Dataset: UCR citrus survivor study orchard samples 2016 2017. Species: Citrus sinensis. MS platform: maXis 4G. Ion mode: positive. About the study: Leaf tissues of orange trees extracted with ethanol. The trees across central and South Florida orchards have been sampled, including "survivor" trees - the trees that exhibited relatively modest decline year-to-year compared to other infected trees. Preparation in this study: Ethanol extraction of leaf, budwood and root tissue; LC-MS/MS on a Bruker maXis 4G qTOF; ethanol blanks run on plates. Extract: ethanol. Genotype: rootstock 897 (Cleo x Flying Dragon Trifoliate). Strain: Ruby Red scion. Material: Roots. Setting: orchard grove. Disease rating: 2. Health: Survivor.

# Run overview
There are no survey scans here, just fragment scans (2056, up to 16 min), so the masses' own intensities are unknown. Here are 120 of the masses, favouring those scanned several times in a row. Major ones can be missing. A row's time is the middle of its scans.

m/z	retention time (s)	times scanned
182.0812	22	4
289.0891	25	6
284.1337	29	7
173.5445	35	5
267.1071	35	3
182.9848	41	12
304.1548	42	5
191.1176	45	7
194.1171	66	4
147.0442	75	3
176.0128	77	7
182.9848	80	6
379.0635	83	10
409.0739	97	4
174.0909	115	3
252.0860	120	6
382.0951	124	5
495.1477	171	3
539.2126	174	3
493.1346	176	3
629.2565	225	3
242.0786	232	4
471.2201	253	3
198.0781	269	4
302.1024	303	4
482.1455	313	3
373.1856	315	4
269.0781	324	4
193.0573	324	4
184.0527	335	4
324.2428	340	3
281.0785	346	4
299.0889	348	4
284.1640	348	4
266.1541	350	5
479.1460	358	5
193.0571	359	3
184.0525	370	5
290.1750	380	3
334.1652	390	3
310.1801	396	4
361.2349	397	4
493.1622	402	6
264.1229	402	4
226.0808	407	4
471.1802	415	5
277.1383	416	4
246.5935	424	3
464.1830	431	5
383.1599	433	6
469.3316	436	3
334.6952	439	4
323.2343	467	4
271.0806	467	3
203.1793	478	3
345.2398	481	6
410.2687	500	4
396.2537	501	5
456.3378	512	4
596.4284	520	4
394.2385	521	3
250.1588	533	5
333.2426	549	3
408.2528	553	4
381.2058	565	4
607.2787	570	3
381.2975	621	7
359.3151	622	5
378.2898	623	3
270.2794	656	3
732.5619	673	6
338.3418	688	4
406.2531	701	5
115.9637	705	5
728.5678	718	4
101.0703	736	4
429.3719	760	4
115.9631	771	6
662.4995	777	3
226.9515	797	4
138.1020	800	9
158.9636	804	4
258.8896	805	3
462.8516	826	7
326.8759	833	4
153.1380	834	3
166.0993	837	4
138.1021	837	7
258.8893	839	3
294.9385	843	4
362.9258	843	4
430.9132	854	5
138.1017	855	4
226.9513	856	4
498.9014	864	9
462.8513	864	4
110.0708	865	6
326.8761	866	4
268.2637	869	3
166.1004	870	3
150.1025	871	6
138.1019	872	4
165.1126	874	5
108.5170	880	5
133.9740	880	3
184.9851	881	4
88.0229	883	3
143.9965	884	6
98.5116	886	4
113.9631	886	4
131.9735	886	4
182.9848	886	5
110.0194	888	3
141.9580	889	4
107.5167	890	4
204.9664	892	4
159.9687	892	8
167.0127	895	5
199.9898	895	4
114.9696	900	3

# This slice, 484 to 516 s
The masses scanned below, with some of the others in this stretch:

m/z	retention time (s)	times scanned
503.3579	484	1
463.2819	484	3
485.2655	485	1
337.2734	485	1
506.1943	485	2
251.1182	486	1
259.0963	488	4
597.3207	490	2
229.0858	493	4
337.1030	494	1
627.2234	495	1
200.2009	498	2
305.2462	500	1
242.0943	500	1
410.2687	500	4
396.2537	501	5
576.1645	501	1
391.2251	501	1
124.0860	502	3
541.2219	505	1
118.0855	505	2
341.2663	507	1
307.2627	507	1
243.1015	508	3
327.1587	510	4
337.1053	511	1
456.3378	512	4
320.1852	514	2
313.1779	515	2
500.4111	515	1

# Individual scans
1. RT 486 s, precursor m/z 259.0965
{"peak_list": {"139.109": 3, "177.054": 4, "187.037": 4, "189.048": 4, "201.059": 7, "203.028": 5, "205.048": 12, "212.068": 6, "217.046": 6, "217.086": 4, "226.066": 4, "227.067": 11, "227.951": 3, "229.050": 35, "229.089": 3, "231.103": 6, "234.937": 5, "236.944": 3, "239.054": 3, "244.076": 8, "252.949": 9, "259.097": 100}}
Likely formula C15H14O4 ([M+H]+, ion C15H15O4+).

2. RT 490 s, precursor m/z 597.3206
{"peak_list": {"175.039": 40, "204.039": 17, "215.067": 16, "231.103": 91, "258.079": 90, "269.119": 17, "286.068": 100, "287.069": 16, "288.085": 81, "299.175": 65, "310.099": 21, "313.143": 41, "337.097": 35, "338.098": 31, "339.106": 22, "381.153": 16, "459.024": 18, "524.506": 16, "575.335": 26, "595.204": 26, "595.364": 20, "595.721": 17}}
Composition C38H45O6+; not identified further. This scan alone may not settle the call. Some main peaks are unassigned, so the spectrum may be mixed.

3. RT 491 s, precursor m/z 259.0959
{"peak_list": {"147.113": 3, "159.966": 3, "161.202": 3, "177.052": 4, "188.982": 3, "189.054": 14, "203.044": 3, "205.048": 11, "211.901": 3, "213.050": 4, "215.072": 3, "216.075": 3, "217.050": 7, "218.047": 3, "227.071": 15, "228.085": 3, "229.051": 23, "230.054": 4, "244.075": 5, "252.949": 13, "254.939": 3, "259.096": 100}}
Composition C15H15O4+; not identified further.

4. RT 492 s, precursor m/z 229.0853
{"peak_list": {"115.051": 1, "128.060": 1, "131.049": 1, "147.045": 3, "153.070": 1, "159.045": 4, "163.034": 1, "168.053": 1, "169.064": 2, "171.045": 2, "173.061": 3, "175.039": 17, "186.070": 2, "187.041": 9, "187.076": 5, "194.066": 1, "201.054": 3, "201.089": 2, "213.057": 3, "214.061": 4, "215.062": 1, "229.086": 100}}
Likely formula C14H12O3 ([M+H]+, ion C14H13O3+). (p = 0.82). Likely class: Coumarins and derivatives.
Peak formulas, by exact mass:
  m/z 229.086 C14H13O3+ (precursor)
  m/z 201.089 C13H13O2+
  m/z 201.054 C12H9O3+
  m/z 187.076 C12H11O2+
  m/z 175.039 C10H7O3+
  m/z 173.061 C11H9O2+
  m/z 171.045 C11H7O2+
  m/z 169.064 C12H9O+
  m/z 159.045 C10H7O2+
  m/z 153.070 C12H9+
  m/z 147.045 C9H7O2+
  m/z 131.049 C9H7O+
Chance of each structure for C14H12O3 [M+H]+:
  Seselin, CC1(C)C=Cc2c(ccc3ccc(=O)oc23)O1 (0.09)
  angenomalin, C=C(C)C1Cc2c(ccc3ccc(=O)oc23)O1 (0.07)
  none of these (0.84)

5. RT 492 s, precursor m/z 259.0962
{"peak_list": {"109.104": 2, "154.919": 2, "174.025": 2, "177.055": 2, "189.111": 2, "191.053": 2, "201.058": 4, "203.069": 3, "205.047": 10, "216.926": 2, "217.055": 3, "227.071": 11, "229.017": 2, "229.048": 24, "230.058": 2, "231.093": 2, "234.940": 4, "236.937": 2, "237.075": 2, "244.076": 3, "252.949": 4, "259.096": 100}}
Likely formula C15H14O4 ([M+H]+, ion C15H15O4+). (p = 0.76).
Peak formulas, by exact mass:
  m/z 259.096 C15H15O4+ (precursor)
  m/z 229.048 C13H9O4+
  m/z 227.071 C14H11O3+
  m/z 205.047 C11H9O4+
  m/z 203.069 C12H11O3+
  m/z 177.055 C10H9O3+
Chance of each structure for C15H14O4 [M+H]+:
  4-methoxy-8,8-dimethylpyrano[2,3-f]chromen-2-one, COc1cc(=O)oc2c3c(ccc12)OC(C)(C)C=C3 (0.09)
  5-Methoxyseselin, COc1cc2c(c3oc(=O)ccc13)C=CC(C)(C)O2 (0.07)
  Xanthoxyletin, COc1c2c(cc3oc(=O)ccc13)OC(C)(C)C=C2 (0.04)
  none of these (0.80)

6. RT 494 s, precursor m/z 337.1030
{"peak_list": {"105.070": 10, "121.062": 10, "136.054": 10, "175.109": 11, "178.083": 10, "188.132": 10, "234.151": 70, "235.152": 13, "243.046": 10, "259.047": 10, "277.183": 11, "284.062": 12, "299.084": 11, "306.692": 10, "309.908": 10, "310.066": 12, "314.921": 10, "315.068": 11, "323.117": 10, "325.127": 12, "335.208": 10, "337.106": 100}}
Small ions: 105.070 C8H9+. No confident formula. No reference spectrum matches.

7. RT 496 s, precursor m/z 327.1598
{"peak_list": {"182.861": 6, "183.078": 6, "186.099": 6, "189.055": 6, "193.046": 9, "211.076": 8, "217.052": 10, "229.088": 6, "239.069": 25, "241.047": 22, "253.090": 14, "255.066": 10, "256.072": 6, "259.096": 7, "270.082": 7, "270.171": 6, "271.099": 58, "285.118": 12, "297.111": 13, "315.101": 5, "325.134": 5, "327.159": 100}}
Likely formula C20H22O4 ([M+H]+, ion C20H23O4+).

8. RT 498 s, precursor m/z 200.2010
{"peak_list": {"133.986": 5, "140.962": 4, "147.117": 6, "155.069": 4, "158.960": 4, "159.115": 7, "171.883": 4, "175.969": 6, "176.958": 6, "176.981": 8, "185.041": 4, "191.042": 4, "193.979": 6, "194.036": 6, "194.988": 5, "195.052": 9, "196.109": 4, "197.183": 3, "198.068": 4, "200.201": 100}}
Ion formula probably C12H26NO+.

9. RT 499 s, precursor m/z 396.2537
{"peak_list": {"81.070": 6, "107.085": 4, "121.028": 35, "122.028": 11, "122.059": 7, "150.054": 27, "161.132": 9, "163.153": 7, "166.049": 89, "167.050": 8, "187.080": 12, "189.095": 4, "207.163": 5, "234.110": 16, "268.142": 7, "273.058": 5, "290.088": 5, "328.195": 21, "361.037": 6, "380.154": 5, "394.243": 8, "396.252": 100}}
Ion formula probably C25H34NO3+. (p = 0.89).
Peak formulas, by exact mass:
  m/z 396.252 C25H34NO3+ (precursor)
  m/z 234.110 C13H16NO3+
  m/z 166.049 C8H8NO3+
  m/z 161.132 C12H17+
  m/z 150.054 C8H8NO2+
  m/z 122.059 C7H8NO+
  m/z 121.028 C7H5O2+
  m/z 107.085 C8H11+
  m/z 81.070 C6H9+

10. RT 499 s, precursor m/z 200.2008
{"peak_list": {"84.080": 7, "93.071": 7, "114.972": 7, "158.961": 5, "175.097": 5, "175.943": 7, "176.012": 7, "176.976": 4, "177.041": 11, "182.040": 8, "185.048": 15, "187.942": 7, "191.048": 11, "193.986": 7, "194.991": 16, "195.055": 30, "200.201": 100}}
Ion formula probably C12H26NO+.

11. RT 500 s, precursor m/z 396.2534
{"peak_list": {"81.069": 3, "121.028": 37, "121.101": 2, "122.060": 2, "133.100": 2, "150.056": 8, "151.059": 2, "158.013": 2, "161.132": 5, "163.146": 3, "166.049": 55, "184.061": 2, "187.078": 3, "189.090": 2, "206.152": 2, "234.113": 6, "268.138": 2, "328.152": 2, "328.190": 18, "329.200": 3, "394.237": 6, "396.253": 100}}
Ion formula probably C25H34NO3+. (p = 0.89).
Peak formulas, by exact mass:
  m/z 396.253 C25H34NO3+ (precursor)
  m/z 328.190 C20H26NO3+
  m/z 234.113 C13H16NO3+
  m/z 206.152 C13H20NO+
  m/z 166.049 C8H8NO3+
  m/z 163.146 C12H19+
  m/z 161.132 C12H17+
  m/z 150.056 C8H8NO2+
  m/z 121.101 C9H13+
  m/z 121.028 C7H5O2+
  m/z 81.069 C6H9+

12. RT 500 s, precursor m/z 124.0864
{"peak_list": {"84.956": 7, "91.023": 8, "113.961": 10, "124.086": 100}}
Ion formula probably C6H10N3+. This scan alone may not settle the call.

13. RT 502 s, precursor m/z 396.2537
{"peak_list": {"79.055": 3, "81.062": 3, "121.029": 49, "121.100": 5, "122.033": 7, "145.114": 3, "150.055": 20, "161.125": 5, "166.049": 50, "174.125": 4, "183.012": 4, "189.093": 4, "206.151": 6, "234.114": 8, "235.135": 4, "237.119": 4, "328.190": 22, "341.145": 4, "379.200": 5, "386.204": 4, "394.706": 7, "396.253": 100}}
Ion formula probably C25H34NO3+. (p = 0.59).
Peak formulas, by exact mass:
  m/z 396.253 C25H34NO3+ (precursor)
  m/z 328.190 C20H26NO3+
  m/z 166.049 C8H8NO3+
  m/z 150.055 C8H8NO2+
  m/z 121.100 C9H13+
  m/z 121.029 C7H5O2+
  m/z 79.055 C6H7+

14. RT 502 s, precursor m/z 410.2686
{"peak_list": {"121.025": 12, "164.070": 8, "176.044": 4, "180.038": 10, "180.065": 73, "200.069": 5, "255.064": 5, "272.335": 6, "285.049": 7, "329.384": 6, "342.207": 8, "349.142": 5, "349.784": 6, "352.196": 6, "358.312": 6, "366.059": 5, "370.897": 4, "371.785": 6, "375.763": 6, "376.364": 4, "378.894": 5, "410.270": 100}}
Neutral losses: C5H8 to 342.207. Ranked ion formulas (unconfirmed): C26H36NO3+ 0.10. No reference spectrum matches.

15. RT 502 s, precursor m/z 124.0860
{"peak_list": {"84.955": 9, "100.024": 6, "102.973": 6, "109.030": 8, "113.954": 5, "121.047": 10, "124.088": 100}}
Ion formula probably C6H10N3+. This scan alone may not settle the call.

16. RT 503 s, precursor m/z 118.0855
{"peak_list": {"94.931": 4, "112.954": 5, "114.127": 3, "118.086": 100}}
Ion formula probably C5H12NO2+. This scan alone may not settle the call.

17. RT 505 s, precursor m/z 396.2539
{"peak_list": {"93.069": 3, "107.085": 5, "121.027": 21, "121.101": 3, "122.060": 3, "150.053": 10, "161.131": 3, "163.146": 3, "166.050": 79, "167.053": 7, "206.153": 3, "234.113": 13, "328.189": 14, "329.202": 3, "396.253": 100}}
Ion formula probably C25H34NO3+. (p = 0.89).
Peak formulas, by exact mass:
  m/z 396.253 C25H34NO3+ (precursor)
  m/z 328.189 C20H26NO3+
  m/z 234.113 C13H16NO3+
  m/z 206.153 C13H20NO+
  m/z 166.050 C8H8NO3+
  m/z 161.131 C12H17+
  m/z 150.053 C8H8NO2+
  m/z 121.027 C7H5O2+
  m/z 107.085 C8H11+
  m/z 93.069 C7H9+

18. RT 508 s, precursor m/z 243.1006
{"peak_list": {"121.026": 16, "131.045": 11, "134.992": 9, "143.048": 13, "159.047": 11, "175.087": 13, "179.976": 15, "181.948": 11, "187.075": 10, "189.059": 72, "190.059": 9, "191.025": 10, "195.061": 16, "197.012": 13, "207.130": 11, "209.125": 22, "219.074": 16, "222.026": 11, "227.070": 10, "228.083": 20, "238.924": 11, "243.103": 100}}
Composition C15H15O3+; not identified further. This scan alone may not settle the call. Some main peaks are unassigned, so the spectrum may be mixed.

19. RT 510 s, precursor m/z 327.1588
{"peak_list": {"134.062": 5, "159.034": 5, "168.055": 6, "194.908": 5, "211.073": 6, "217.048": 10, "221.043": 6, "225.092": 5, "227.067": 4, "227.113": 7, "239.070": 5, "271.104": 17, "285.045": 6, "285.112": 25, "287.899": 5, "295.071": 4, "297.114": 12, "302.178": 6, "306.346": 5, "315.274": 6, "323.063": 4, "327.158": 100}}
Ion formula probably C20H23O4+.

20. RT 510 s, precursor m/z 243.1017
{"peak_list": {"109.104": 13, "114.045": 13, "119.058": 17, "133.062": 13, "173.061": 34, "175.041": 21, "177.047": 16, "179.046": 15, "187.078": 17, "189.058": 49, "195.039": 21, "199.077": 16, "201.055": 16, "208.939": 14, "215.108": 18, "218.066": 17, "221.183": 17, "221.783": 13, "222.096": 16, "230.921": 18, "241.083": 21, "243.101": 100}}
Ion formula probably C15H15O3+.

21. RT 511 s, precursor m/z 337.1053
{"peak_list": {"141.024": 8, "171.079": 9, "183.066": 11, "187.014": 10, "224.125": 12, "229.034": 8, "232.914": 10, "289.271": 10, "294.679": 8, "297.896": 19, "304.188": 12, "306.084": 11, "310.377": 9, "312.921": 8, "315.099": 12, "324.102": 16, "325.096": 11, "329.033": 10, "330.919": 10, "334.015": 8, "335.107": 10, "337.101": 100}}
Ion formula probably C18H18NaO5+. This scan alone may not settle the call.

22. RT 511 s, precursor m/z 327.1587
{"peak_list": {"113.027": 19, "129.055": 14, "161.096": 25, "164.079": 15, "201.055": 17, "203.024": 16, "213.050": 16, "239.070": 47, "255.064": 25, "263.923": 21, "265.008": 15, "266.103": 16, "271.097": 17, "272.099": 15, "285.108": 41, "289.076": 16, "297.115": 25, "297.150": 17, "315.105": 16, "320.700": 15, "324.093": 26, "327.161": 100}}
Ion formula probably C20H23O4+.

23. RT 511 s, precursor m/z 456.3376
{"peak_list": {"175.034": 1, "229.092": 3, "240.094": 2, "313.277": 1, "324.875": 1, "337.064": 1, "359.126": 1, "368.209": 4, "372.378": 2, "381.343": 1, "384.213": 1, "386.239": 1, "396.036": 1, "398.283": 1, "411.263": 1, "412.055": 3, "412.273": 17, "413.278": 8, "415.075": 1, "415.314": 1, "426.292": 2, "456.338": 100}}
[M]+ of C31H42N3; best candidate, uncertain: ethyl violet, CCN(CC)c1ccc(C(=C2C=CC(=[N+](CC)CC)C=C2)c2ccc(N(CC)CC)cc2)cc1. (p = 0.61).
Peak formulas, by exact mass:
  m/z 456.338 C31H42N3+ (precursor)
  m/z 426.292 C29H36N3+
  m/z 412.273 C28H34N3+
  m/z 398.283 C29H36N+
Chance of each structure for C31H42N3 [M]+:
  ethyl violet, CCN(CC)c1ccc(C(=C2C=CC(=[N+](CC)CC)C=C2)c2ccc(N(CC)CC)cc2)cc1 (0.61)
  none of these (0.39)

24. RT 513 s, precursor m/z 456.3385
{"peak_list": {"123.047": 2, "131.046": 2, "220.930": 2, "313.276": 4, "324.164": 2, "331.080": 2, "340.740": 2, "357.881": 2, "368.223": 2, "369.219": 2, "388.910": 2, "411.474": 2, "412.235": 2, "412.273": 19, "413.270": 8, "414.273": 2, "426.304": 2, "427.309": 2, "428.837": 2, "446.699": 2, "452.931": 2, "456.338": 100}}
Likely ethyl violet, CCN(CC)c1ccc(C(=C2C=CC(=[N+](CC)CC)C=C2)c2ccc(N(CC)CC)cc2)cc1 (C31H42N3, [M]+). (p = 0.83).
Peak formulas, by exact mass:
  m/z 456.338 C31H42N3+ (precursor)
  m/z 427.309 C30H39N2+
  m/z 412.273 C28H34N3+
Chance of each structure for C31H42N3 [M]+:
  ethyl violet, CCN(CC)c1ccc(C(=C2C=CC(=[N+](CC)CC)C=C2)c2ccc(N(CC)CC)cc2)cc1 (0.83)
  none of these (0.17)

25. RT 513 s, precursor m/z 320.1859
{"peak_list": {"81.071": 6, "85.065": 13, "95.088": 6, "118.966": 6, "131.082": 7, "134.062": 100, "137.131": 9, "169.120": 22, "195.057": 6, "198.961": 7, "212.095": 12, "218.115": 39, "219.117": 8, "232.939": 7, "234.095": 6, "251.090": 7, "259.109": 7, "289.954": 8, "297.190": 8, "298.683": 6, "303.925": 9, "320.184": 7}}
Likely formula C18H25NO4 ([M+H]+, ion C18H26NO4+). Some main peaks are unassigned, so the spectrum may be mixed.

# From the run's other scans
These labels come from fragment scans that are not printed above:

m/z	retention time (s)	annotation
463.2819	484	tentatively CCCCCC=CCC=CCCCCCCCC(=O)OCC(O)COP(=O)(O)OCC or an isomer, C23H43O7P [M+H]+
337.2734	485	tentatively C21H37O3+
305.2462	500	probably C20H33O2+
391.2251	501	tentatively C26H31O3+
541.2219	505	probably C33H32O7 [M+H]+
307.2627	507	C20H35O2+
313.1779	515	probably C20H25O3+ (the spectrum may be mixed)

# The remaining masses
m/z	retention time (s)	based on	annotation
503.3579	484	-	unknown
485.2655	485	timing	probably [M+Na]+ of the molecule that gives 463.2819 (tentatively CCCCCC=CCC=CCCCCCCCC(=O)OCC(O)COP(=O)(O)OCC or an isomer)
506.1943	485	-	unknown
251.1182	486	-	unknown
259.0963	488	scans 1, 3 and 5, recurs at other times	probably C15H14O4 [M+H]+ (perhaps background, or a peak's tail)
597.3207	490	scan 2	probably C38H45O6+ (the spectrum may be mixed)
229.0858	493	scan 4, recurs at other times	probably C14H12O3 [M+H]+ (perhaps background, or a peak's tail)
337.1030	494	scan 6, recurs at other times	unknown (perhaps background, or a peak's tail)
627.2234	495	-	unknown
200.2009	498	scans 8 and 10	tentatively C12H26NO+
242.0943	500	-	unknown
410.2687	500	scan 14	unknown
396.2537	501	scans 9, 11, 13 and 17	tentatively C25H34NO3+
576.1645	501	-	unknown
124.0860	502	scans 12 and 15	tentatively C6H10N3+
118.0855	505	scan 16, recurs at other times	tentatively C5H12NO2+ (perhaps background, or a peak's tail)
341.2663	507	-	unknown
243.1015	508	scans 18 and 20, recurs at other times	probably C15H15O3+ (the spectrum may be mixed) (perhaps background, or a peak's tail)
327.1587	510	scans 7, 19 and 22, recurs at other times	probably C20H22O4 [M+H]+ (perhaps background, or a peak's tail)
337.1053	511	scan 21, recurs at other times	tentatively C18H18NaO5+ (perhaps background, or a peak's tail)
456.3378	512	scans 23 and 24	likely ethyl violet, C31H42N3 [M]+, usually a lab contaminant
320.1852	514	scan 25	probably C18H25NO4 [M+H]+ (the spectrum may be mixed)
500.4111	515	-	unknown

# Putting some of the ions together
- At 484 s, 2 masses probably come from one molecule, tentatively CCCCCC=CCC=CCCCCCCCC(=O)OCC(O)COP(=O)(O)OCC or an isomer (C23H43O7P): 463.2819 [M+H]+ and 485.2655 [M+Na]+.